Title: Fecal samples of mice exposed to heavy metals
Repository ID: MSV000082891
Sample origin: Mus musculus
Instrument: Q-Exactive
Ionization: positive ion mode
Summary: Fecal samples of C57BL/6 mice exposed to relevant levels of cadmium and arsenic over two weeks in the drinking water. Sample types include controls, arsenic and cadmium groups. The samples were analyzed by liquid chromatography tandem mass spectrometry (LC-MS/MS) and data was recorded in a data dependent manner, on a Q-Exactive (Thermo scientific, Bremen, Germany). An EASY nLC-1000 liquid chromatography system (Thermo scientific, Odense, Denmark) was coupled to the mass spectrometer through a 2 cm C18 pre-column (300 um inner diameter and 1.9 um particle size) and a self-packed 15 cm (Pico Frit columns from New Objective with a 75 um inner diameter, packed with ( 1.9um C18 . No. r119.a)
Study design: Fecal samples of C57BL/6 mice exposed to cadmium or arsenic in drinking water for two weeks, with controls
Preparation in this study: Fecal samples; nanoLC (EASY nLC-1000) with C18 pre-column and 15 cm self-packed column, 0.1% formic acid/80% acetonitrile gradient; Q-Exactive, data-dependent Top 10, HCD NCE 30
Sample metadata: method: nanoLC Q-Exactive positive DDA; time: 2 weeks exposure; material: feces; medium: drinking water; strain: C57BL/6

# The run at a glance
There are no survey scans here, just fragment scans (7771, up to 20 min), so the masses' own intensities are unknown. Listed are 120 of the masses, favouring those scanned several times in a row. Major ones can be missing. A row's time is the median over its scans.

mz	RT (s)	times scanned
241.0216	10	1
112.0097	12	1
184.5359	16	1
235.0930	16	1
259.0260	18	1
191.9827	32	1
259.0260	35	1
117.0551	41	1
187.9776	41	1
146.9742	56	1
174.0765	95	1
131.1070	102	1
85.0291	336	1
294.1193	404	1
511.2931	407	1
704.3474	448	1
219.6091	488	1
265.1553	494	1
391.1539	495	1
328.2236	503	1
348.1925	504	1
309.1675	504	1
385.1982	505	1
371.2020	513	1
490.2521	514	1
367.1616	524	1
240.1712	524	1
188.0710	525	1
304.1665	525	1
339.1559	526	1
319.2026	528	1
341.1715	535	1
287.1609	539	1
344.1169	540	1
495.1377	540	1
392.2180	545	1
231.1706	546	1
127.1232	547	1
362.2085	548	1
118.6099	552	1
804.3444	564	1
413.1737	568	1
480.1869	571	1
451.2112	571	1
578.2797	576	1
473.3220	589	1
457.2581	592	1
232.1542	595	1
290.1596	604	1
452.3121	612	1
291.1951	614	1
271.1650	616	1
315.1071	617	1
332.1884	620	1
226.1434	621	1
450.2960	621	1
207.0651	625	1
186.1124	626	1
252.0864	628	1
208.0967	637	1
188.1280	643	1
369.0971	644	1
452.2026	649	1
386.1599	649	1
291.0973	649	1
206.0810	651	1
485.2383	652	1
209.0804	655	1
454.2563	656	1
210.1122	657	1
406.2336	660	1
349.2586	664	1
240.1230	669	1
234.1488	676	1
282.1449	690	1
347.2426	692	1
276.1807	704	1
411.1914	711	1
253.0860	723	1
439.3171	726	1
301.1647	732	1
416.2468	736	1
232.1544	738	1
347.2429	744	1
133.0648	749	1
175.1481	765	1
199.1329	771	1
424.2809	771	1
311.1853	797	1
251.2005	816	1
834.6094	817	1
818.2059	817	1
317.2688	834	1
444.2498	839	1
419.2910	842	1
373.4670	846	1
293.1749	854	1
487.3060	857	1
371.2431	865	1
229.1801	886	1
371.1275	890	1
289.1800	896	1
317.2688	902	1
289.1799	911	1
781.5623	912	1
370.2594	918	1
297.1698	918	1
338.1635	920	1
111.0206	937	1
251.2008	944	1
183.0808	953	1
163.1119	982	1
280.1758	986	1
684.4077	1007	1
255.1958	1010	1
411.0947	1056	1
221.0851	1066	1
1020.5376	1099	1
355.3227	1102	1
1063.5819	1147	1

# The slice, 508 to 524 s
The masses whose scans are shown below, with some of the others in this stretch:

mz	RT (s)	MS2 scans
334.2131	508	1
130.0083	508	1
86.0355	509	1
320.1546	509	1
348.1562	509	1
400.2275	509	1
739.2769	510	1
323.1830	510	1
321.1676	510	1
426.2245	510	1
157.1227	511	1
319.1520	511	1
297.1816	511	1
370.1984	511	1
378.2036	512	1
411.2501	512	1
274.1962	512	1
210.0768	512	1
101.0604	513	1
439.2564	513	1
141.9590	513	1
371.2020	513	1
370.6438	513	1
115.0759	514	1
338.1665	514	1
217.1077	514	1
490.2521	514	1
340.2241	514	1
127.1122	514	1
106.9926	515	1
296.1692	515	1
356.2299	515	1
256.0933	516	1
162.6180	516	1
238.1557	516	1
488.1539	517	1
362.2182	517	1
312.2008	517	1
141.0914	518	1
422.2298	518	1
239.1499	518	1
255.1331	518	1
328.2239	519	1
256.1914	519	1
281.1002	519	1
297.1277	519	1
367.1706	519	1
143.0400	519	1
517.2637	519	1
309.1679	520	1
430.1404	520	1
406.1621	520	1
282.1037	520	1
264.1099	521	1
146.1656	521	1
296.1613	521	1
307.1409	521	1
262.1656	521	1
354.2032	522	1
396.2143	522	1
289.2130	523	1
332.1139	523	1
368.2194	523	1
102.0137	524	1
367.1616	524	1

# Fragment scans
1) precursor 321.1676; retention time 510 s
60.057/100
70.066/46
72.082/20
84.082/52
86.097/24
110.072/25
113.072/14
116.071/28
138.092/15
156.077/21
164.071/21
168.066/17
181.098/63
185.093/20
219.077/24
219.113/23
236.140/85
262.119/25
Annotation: By mass alone: 156.077 C6H10N3O2+, 116.071 C5H10NO2+, 113.072 C5H9N2O+, 86.097 C5H12N+, 84.082 C5H10N+, 72.082 C4H10N+, 70.066 C4H8N+. Possible markers: 86.097 (leucine or isoleucine immonium), 84.082 (lysine or pipecolate immonium), 70.066 (proline immonium). Tentative formulas, best first: C14H21N6O3+, score 0.22.

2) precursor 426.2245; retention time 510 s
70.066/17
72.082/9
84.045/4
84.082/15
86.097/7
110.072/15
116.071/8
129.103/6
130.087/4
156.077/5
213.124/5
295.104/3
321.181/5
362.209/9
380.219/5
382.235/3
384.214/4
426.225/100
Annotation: Likely formula C20H31N3O7 ([M+H]+, ion C20H32N3O7+). (p = 0.75).
Assigned peaks: 70.066 C4H8N+ | 72.082 C4H10N+ | 84.045 C4H6NO+ | 84.082 C5H10N+ | 86.097 C5H12N+ | 110.072 C5H8N3+ | 116.071 C5H10NO2+ | 129.103 C6H13N2O+ | 130.087 C6H12NO2+ | 156.077 C6H10N3O2+ | 213.124 C10H17N2O3+ | 321.181 C17H25N2O4+ | 362.209 C19H28N3O4+ loss of CH2O2 + H2O | 380.219 C19H30N3O5+ loss of CH2O2 | 382.235 C19H32N3O5+ loss of CO2 | 384.214 C18H30N3O6+ loss of C2H2O | 426.225 C20H32N3O7+ precursor

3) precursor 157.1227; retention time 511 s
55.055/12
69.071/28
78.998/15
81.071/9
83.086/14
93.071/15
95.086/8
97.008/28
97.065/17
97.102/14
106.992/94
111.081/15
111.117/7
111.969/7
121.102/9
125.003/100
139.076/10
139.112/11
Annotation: Likely formula C9H16O2 ([M+H]+, ion C9H17O2+). Much of the strong signal is not assigned to this ion.

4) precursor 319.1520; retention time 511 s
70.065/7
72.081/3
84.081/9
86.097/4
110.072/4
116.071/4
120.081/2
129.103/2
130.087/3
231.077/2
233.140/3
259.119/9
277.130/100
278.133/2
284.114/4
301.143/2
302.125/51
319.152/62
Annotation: Tentative composition C14H19N6O3+. This scan alone may not settle the call. (p = 0.68).
Assigned peaks: 70.065 C4H8N+ | 84.081 C5H10N+ | 116.071 C5H10NO2+ | 259.119 C13H15N4O2+ loss of CH4N2O | 277.130 C13H17N4O3+ loss of CH2N2 | 302.125 C14H16N5O3+ loss of NH3 | 319.152 C14H19N6O3+ precursor

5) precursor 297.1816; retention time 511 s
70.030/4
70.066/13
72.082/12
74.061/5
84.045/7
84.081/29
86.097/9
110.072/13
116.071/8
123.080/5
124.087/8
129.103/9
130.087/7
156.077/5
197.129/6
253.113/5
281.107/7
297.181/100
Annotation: By mass alone: 124.087 C6H10N3+, 116.071 C5H10NO2+, 86.097 C5H12N+, 84.081 C5H10N+, 84.045 C4H6NO+, 74.061 C3H8NO+, 72.082 C4H10N+, 70.066 C4H8N+, 70.030 C3H4NO+. Possible markers: 86.097 (leucine or isoleucine immonium), 84.081 (lysine or pipecolate immonium), 84.045 (glutamate or glutamine fragment).

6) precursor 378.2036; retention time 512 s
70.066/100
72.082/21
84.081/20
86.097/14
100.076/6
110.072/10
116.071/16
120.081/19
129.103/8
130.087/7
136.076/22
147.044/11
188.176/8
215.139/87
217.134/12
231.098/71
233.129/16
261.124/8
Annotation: [M+H]+ of C19H27N3O5; a weak lead is Tyr-Pro-Val, CC(C)C(NC(=O)C1CCCN1C(=O)C(N)Cc1ccc(O)cc1)C(=O)O or something close to it. (p = 0.52).
Chance of each structure for C19H27N3O5 [M+H]+: Tyr-Pro-Val, CC(C)C(NC(=O)C1CCCN1C(=O)C(N)Cc1ccc(O)cc1)C(=O)O, p=0.36 | none of these, p=0.64
Assigned peaks: 70.066 C4H8N+ | 72.082 C4H10N+ | 84.081 C5H10N+ | 86.097 C5H12N+ | 100.076 C5H10NO+ | 110.072 C5H8N3+ | 116.071 C5H10NO2+ | 120.081 C8H10N+ | 129.103 C6H13N2O+ | 130.087 C6H12NO2+ | 136.076 C8H10NO+ | 147.044 C9H7O2+ | 188.176 C9H22N3O+ | 215.139 C10H19N2O3+ | 217.134 C13H17N2O+ | 231.098 C9H15N2O5+ | 233.129 C13H17N2O2+ | 261.124 C14H17N2O3+

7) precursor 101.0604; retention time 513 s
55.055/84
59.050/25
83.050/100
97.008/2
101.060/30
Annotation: Likely formula C5H8O2 ([M+H]+, ion C5H9O2+). (p = 0.95). Class: Lactones.
Chance of each structure for C5H8O2 [M+H]+: 5-valerolactone, O=C1CCCCO1, p=0.47 | pent-2-enoic acid, CCC=CC(=O)O, p=0.09 | 4-ethyloxetan-2-one, CCC1CC(=O)O1, p=0.05 | none of these, p=0.39
Assigned peaks: 55.055 C4H7+ loss of CH2O2 | 59.050 C3H7O+ loss of C2H2O | 83.050 C5H7O+ loss of H2O | 101.060 C5H9O2+ precursor

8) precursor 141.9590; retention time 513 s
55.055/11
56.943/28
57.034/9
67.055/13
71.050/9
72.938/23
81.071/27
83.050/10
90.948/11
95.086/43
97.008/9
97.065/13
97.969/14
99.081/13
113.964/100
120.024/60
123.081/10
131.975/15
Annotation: Reads as iron adduct ion (FeC3H4NO2+). (p = 0.97)

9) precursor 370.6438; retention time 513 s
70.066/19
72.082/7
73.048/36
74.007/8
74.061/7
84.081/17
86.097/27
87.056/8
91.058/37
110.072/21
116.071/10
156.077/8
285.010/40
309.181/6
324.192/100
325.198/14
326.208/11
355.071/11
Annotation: Reads as siloxane background ion. This scan alone may not settle the call. (p = 0.93)

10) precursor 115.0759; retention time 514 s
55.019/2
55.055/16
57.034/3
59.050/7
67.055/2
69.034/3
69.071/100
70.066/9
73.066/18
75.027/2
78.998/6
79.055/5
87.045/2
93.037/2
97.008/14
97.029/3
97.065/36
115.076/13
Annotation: Likely formula C6H10O2 ([M+H]+, ion C6H11O2+). (p = 0.99). Class: Lactones.
Assigned peaks: 55.055 C4H7+ loss of C2H4O2 | 59.050 C3H7O+ loss of C3H4O | 69.071 C5H9+ loss of CH2O2 | 73.066 C4H9O+ loss of C2H2O | 79.055 C6H7+ loss of 2 H2O | 97.065 C6H9O+ loss of H2O | 115.076 C6H11O2+ precursor

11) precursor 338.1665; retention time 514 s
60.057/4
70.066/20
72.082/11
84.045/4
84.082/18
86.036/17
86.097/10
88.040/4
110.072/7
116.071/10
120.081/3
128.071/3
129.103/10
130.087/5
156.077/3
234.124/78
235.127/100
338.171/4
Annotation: By mass alone: 116.071 C5H10NO2+, 86.097 C5H12N+, 84.082 C5H10N+, 72.082 C4H10N+, 70.066 C4H8N+. Possible markers: 84.082 (lysine or pipecolate immonium), 70.066 (proline immonium).

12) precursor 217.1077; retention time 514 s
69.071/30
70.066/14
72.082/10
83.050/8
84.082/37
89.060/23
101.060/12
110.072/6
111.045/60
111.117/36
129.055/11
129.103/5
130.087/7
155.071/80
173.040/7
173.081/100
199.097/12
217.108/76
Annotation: Losses from the precursor: H2O to 199.097. By mass alone: 111.117 C8H15+, 111.045 C6H7O2+, 101.060 C5H9O2+, 89.060 C4H9O2+, 84.082 C5H10N+, 83.050 C5H7O+, 72.082 C4H10N+, 70.066 C4H8N+, 69.071 C5H9+. Possible markers: 89.060 (polyethylene glycol unit), 84.082 (lysine or pipecolate immonium).

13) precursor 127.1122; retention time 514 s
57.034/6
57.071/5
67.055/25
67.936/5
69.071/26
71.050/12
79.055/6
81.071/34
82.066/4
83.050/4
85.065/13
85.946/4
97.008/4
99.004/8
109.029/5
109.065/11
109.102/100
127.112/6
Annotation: Likely formula C8H14O ([M+H]+, ion C8H15O+). (p = 0.87).
Assigned peaks: 57.034 C3H5O+ loss of C5H10 | 57.071 C4H9+ loss of C4H6O | 67.055 C5H7+ loss of C3H8O | 69.071 C5H9+ loss of C3H6O | 71.050 C4H7O+ loss of C4H8 | 79.055 C6H7+ | 81.071 C6H9+ loss of C2H6O | 83.050 C5H7O+ loss of C3H8 | 85.065 C5H9O+ loss of C3H6 | 109.102 C8H13+ loss of H2O | 127.112 C8H15O+ precursor

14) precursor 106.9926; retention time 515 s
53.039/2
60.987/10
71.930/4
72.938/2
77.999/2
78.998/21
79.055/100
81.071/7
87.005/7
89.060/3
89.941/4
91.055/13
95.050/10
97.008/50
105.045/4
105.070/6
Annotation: Losses from the precursor: CO to 78.998.

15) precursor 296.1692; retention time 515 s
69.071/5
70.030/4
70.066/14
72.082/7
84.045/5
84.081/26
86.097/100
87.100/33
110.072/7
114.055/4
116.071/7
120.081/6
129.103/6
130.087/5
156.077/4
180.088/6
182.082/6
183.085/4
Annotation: By mass alone: 120.081 C8H10N+, 116.071 C5H10NO2+, 86.097 C5H12N+, 84.081 C5H10N+, 84.045 C4H6NO+, 72.082 C4H10N+, 70.066 C4H8N+, 69.071 C5H9+. Possible markers: 86.097 (leucine or isoleucine immonium), 84.081 (lysine or pipecolate immonium).

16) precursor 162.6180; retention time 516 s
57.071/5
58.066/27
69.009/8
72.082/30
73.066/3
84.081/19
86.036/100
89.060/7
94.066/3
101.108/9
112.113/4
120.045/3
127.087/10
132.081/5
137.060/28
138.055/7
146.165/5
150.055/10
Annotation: Unassigned.

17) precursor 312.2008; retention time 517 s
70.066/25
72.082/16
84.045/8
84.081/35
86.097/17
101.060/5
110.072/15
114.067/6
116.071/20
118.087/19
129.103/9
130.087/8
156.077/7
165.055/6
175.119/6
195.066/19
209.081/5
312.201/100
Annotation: By mass alone: 118.087 C5H12NO2+, 116.071 C5H10NO2+, 101.060 C5H9O2+, 86.097 C5H12N+, 84.081 C5H10N+, 84.045 C4H6NO+, 72.082 C4H10N+, 70.066 C4H8N+. Possible markers: 86.097 (leucine or isoleucine immonium), 84.081 (lysine or pipecolate immonium), 84.045 (glutamate or glutamine fragment).

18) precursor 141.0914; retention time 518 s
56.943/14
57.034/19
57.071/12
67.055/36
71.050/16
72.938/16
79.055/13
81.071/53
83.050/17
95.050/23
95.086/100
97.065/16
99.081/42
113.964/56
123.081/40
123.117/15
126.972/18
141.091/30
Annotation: Likely formula C8H12O2 ([M+H]+, ion C8H13O2+). (p = 0.81).
Assigned peaks: 57.034 C3H5O+ loss of C5H8O | 57.071 C4H9+ loss of C4H4O2 | 67.055 C5H7+ loss of C3H6O2 | 71.050 C4H7O+ loss of C4H6O | 79.055 C6H7+ loss of C2H6O2 | 81.071 C6H9+ loss of C2H4O2 | 83.050 C5H7O+ loss of C3H6O | 95.050 C6H7O+ loss of C2H6O | 95.086 C7H11+ loss of CH2O2 | 97.065 C6H9O+ loss of C2H4O | 99.081 C6H11O+ loss of C2H2O | 123.081 C8H11O+ loss of H2O | 141.091 C8H13O2+ precursor

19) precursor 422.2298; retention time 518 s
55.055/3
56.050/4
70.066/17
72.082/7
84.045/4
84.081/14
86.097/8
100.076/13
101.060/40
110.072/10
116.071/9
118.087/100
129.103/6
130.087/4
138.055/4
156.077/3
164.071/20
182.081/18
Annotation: By mass alone: 118.087 C5H12NO2+, 116.071 C5H10NO2+, 100.076 C5H10NO+, 86.097 C5H12N+, 84.081 C5H10N+, 72.082 C4H10N+, 70.066 C4H8N+. Possible markers: 70.066 (proline immonium). Tentative formulas, best first: C21H32N3O6+, score 0.11.

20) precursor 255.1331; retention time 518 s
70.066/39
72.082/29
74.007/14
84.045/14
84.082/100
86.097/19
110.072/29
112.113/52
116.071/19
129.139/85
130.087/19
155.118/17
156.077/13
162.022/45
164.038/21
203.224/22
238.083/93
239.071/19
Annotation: Tentative composition C10H20N2NaO4+. The call may need more than this one scan. (p = 0.63).
Assigned peaks: 70.066 C4H8N+ | 72.082 C4H10N+ | 84.045 C4H6NO+ | 84.082 C5H10N+ | 86.097 C5H12N+ | 112.113 C7H14N+ | 116.071 C5H10NO2+ | 129.139 C7H17N2+ | 130.087 C6H12NO2+ | 155.118 C8H15N2O+

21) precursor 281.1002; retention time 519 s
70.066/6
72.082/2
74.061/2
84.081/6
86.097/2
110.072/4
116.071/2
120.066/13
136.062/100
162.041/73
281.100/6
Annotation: Tentatively 3-hydroxy-2-(7H-purin-6-ylcarbamoylamino)butanoic acid, CC(O)C(NC(=O)Nc1ncnc2nc[nH]c12)C(=O)O (C10H12N6O4, [M+H]+). (p = 0.66).
Chance of each structure for C10H12N6O4 [M+H]+: 3-hydroxy-2-(7H-purin-6-ylcarbamoylamino)butanoic acid, CC(O)C(NC(=O)Nc1ncnc2nc[nH]c12)C(=O)O, p=0.66 | none of these, p=0.34
Assigned peaks: 70.066 C4H8N+ | 84.081 C5H10N+ | 110.072 C5H8N3+ | 120.066 C4H10NO3+ | 136.062 C5H6N5+ | 162.041 C6H4N5O+ | 281.100 C10H13N6O4+ precursor

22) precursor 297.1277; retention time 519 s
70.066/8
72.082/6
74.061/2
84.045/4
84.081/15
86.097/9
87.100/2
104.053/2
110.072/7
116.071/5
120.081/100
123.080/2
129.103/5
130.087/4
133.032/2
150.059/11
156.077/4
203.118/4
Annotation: Tentative: H-Phe-Met-OH (C14H20N2O3S, [M+H]+), CSCCC(NC(=O)C(N)Cc1ccccc1)C(=O)O, or a close isomer. Compound class: Carboxylic acids and derivatives.
Assigned peaks: 70.066 C4H8N+ | 72.082 C4H10N+ | 84.081 C5H10N+ | 86.097 C5H12N+ | 104.053 C4H10NS+ | 120.081 C8H10N+ | 130.087 C6H12NO2+ | 133.032 C5H9O2S+ | 150.059 C5H12NO2S+ | 203.118 C12H15N2O+ loss of C2H6O2S

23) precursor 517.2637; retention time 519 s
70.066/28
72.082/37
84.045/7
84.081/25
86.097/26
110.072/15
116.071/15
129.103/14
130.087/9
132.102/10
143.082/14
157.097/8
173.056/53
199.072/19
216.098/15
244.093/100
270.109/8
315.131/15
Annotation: Likely formula C21H36N6O9 ([M+H]+, ion C21H37N6O9+). (p = 0.80).
Assigned peaks: 70.066 C4H8N+ | 72.082 C4H10N+ | 84.045 C4H6NO+ | 84.081 C5H10N+ | 86.097 C5H12N+ | 110.072 C5H8N3+ | 116.071 C5H10NO2+ | 129.103 C6H13N2O+ | 130.087 C6H12NO2+ | 132.102 C6H14NO2+ | 143.082 C6H11N2O2+ | 157.097 C7H13N2O2+ | 173.056 C6H9N2O4+ | 199.072 C8H11N2O4+ | 216.098 C8H14N3O4+ | 244.093 C9H14N3O5+ | 270.109 C11H16N3O5+ | 315.131 C12H19N4O6+

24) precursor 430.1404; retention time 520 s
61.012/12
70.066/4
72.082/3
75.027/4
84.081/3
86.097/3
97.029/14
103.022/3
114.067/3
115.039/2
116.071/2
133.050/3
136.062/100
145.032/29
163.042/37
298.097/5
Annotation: Likely formula C16H23N5O7S ([M+H]+, ion C16H24N5O7S+). (p = 0.90). Class: 5'-deoxyribonucleosides.
Chance of each structure for C16H23N5O7S [M+H]+: CSCC1OC(n2cnc3c(NC4OC(CO)C(O)C4O)ncnc32)C(O)C1O (in silico), p=0.20 | none of these, p=0.80
Assigned peaks: 61.012 C2H5S+ | 70.066 C4H8N+ | 97.029 C5H5O2+ | 136.062 C5H6N5+ | 145.032 C6H9O2S+ | 163.042 C6H11O3S+ | 298.097 C11H16N5O3S+

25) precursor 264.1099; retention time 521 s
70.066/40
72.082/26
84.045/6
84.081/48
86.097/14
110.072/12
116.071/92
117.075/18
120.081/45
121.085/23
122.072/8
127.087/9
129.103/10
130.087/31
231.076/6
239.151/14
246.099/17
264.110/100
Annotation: Losses from the precursor: H2O to 246.099. By mass alone: 120.081 C8H10N+, 116.071 C5H10NO2+, 86.097 C5H12N+, 84.081 C5H10N+, 84.045 C4H6NO+, 72.082 C4H10N+, 70.066 C4H8N+. Possible markers: 120.081 (phenylalanine immonium), 86.097 (leucine or isoleucine immonium), 84.081 (lysine or pipecolate immonium).

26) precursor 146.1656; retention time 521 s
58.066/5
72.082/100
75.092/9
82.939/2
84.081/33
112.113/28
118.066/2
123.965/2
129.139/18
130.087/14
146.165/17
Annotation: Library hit: spermidine; C7H19N3; [M+H]+; NCCCCNCCCN. Belongs to Organic nitrogen compounds > Organonitrogen compounds.
Assigned peaks: 58.066 C3H8N+ loss of C4H12N2 | 72.082 C4H10N+ loss of C3H10N2 | 75.092 C3H11N2+ loss of C4H9N | 129.139 C7H17N2+ loss of NH3 | 146.165 C7H20N3+ precursor

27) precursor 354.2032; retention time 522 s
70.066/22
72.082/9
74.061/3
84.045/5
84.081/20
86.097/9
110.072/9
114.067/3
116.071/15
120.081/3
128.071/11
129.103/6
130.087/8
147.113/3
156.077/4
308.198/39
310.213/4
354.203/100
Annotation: Tentative composition C17H28N3O5+. This scan alone may not settle the call. (p = 0.89).
Assigned peaks: 70.066 C4H8N+ | 72.082 C4H10N+ | 74.061 C3H8NO+ | 84.045 C4H6NO+ | 84.081 C5H10N+ | 86.097 C5H12N+ | 110.072 C5H8N3+ | 114.067 C4H8N3O+ | 116.071 C5H10NO2+ | 120.081 C8H10N+ | 128.071 C6H10NO2+ | 129.103 C6H13N2O+ | 130.087 C6H12NO2+ | 147.113 C6H15N2O2+ | 156.077 C6H10N3O2+ | 308.198 C16H26N3O3+ loss of CH2O2 | 310.213 C16H28N3O3+ loss of CO2 | 354.203 C17H28N3O5+ precursor

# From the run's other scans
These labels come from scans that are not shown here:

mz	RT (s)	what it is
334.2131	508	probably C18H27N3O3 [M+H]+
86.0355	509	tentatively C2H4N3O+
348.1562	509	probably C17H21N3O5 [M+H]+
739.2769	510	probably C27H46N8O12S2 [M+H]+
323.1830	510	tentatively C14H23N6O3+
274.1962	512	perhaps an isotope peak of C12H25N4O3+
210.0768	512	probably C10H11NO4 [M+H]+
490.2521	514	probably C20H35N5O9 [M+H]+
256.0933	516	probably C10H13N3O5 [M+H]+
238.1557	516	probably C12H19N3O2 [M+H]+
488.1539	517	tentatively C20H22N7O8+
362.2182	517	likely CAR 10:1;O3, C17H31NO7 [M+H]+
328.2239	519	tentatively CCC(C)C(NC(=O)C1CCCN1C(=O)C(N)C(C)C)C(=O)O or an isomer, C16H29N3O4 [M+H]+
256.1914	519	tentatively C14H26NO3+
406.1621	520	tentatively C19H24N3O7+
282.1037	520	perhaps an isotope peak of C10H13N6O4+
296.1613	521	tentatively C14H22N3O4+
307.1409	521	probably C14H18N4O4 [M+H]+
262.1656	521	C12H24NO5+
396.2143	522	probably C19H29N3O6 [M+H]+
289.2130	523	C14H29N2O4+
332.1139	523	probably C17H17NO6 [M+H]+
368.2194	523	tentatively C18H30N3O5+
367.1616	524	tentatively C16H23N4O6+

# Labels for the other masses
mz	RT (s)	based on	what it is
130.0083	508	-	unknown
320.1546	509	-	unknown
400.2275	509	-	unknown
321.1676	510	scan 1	unknown
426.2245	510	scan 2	probably C20H31N3O7 [M+H]+
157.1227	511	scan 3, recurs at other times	probably C9H16O2 [M+H]+ (the spectrum may be mixed) (perhaps background, or a peak's tail)
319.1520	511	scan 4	tentatively C14H19N6O3+
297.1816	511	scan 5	unknown
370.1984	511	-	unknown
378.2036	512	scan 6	tentatively Tyr-Pro-Val or an isomer, C19H27N3O5 [M+H]+
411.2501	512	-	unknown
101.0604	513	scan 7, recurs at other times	probably C5H8O2 [M+H]+ (perhaps background, or a peak's tail)
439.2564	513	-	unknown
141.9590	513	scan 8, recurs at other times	probably an iron adduct ion (perhaps background, or a peak's tail)
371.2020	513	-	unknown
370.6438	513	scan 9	probably a siloxane background ion
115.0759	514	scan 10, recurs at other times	probably C6H10O2 [M+H]+ (perhaps background, or a peak's tail)
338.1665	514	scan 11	unknown
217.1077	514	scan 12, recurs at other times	unknown (perhaps background, or a peak's tail)
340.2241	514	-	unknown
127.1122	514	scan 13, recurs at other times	probably C8H14O [M+H]+ (perhaps background, or a peak's tail)
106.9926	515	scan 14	unknown
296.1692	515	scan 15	unknown
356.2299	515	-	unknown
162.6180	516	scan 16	unknown
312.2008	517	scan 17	unknown
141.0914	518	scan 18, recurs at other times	probably C8H12O2 [M+H]+ (perhaps background, or a peak's tail)
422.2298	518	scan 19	unknown
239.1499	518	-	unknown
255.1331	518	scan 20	tentatively C10H20N2NaO4+
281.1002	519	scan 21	tentatively 3-hydroxy-2-(7H-purin-6-ylcarbamoylamino)butanoic acid, C10H12N6O4 [M+H]+
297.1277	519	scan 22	tentatively H-Phe-Met-OH or an isomer, C14H20N2O3S [M+H]+
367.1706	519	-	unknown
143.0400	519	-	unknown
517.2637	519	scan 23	probably C21H36N6O9 [M+H]+
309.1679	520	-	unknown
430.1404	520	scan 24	probably C16H23N5O7S [M+H]+
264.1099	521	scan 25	unknown
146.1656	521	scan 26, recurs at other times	putatively spermidine, C7H19N3 [M+H]+ (perhaps background, or a peak's tail)
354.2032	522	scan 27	tentatively C17H28N3O5+
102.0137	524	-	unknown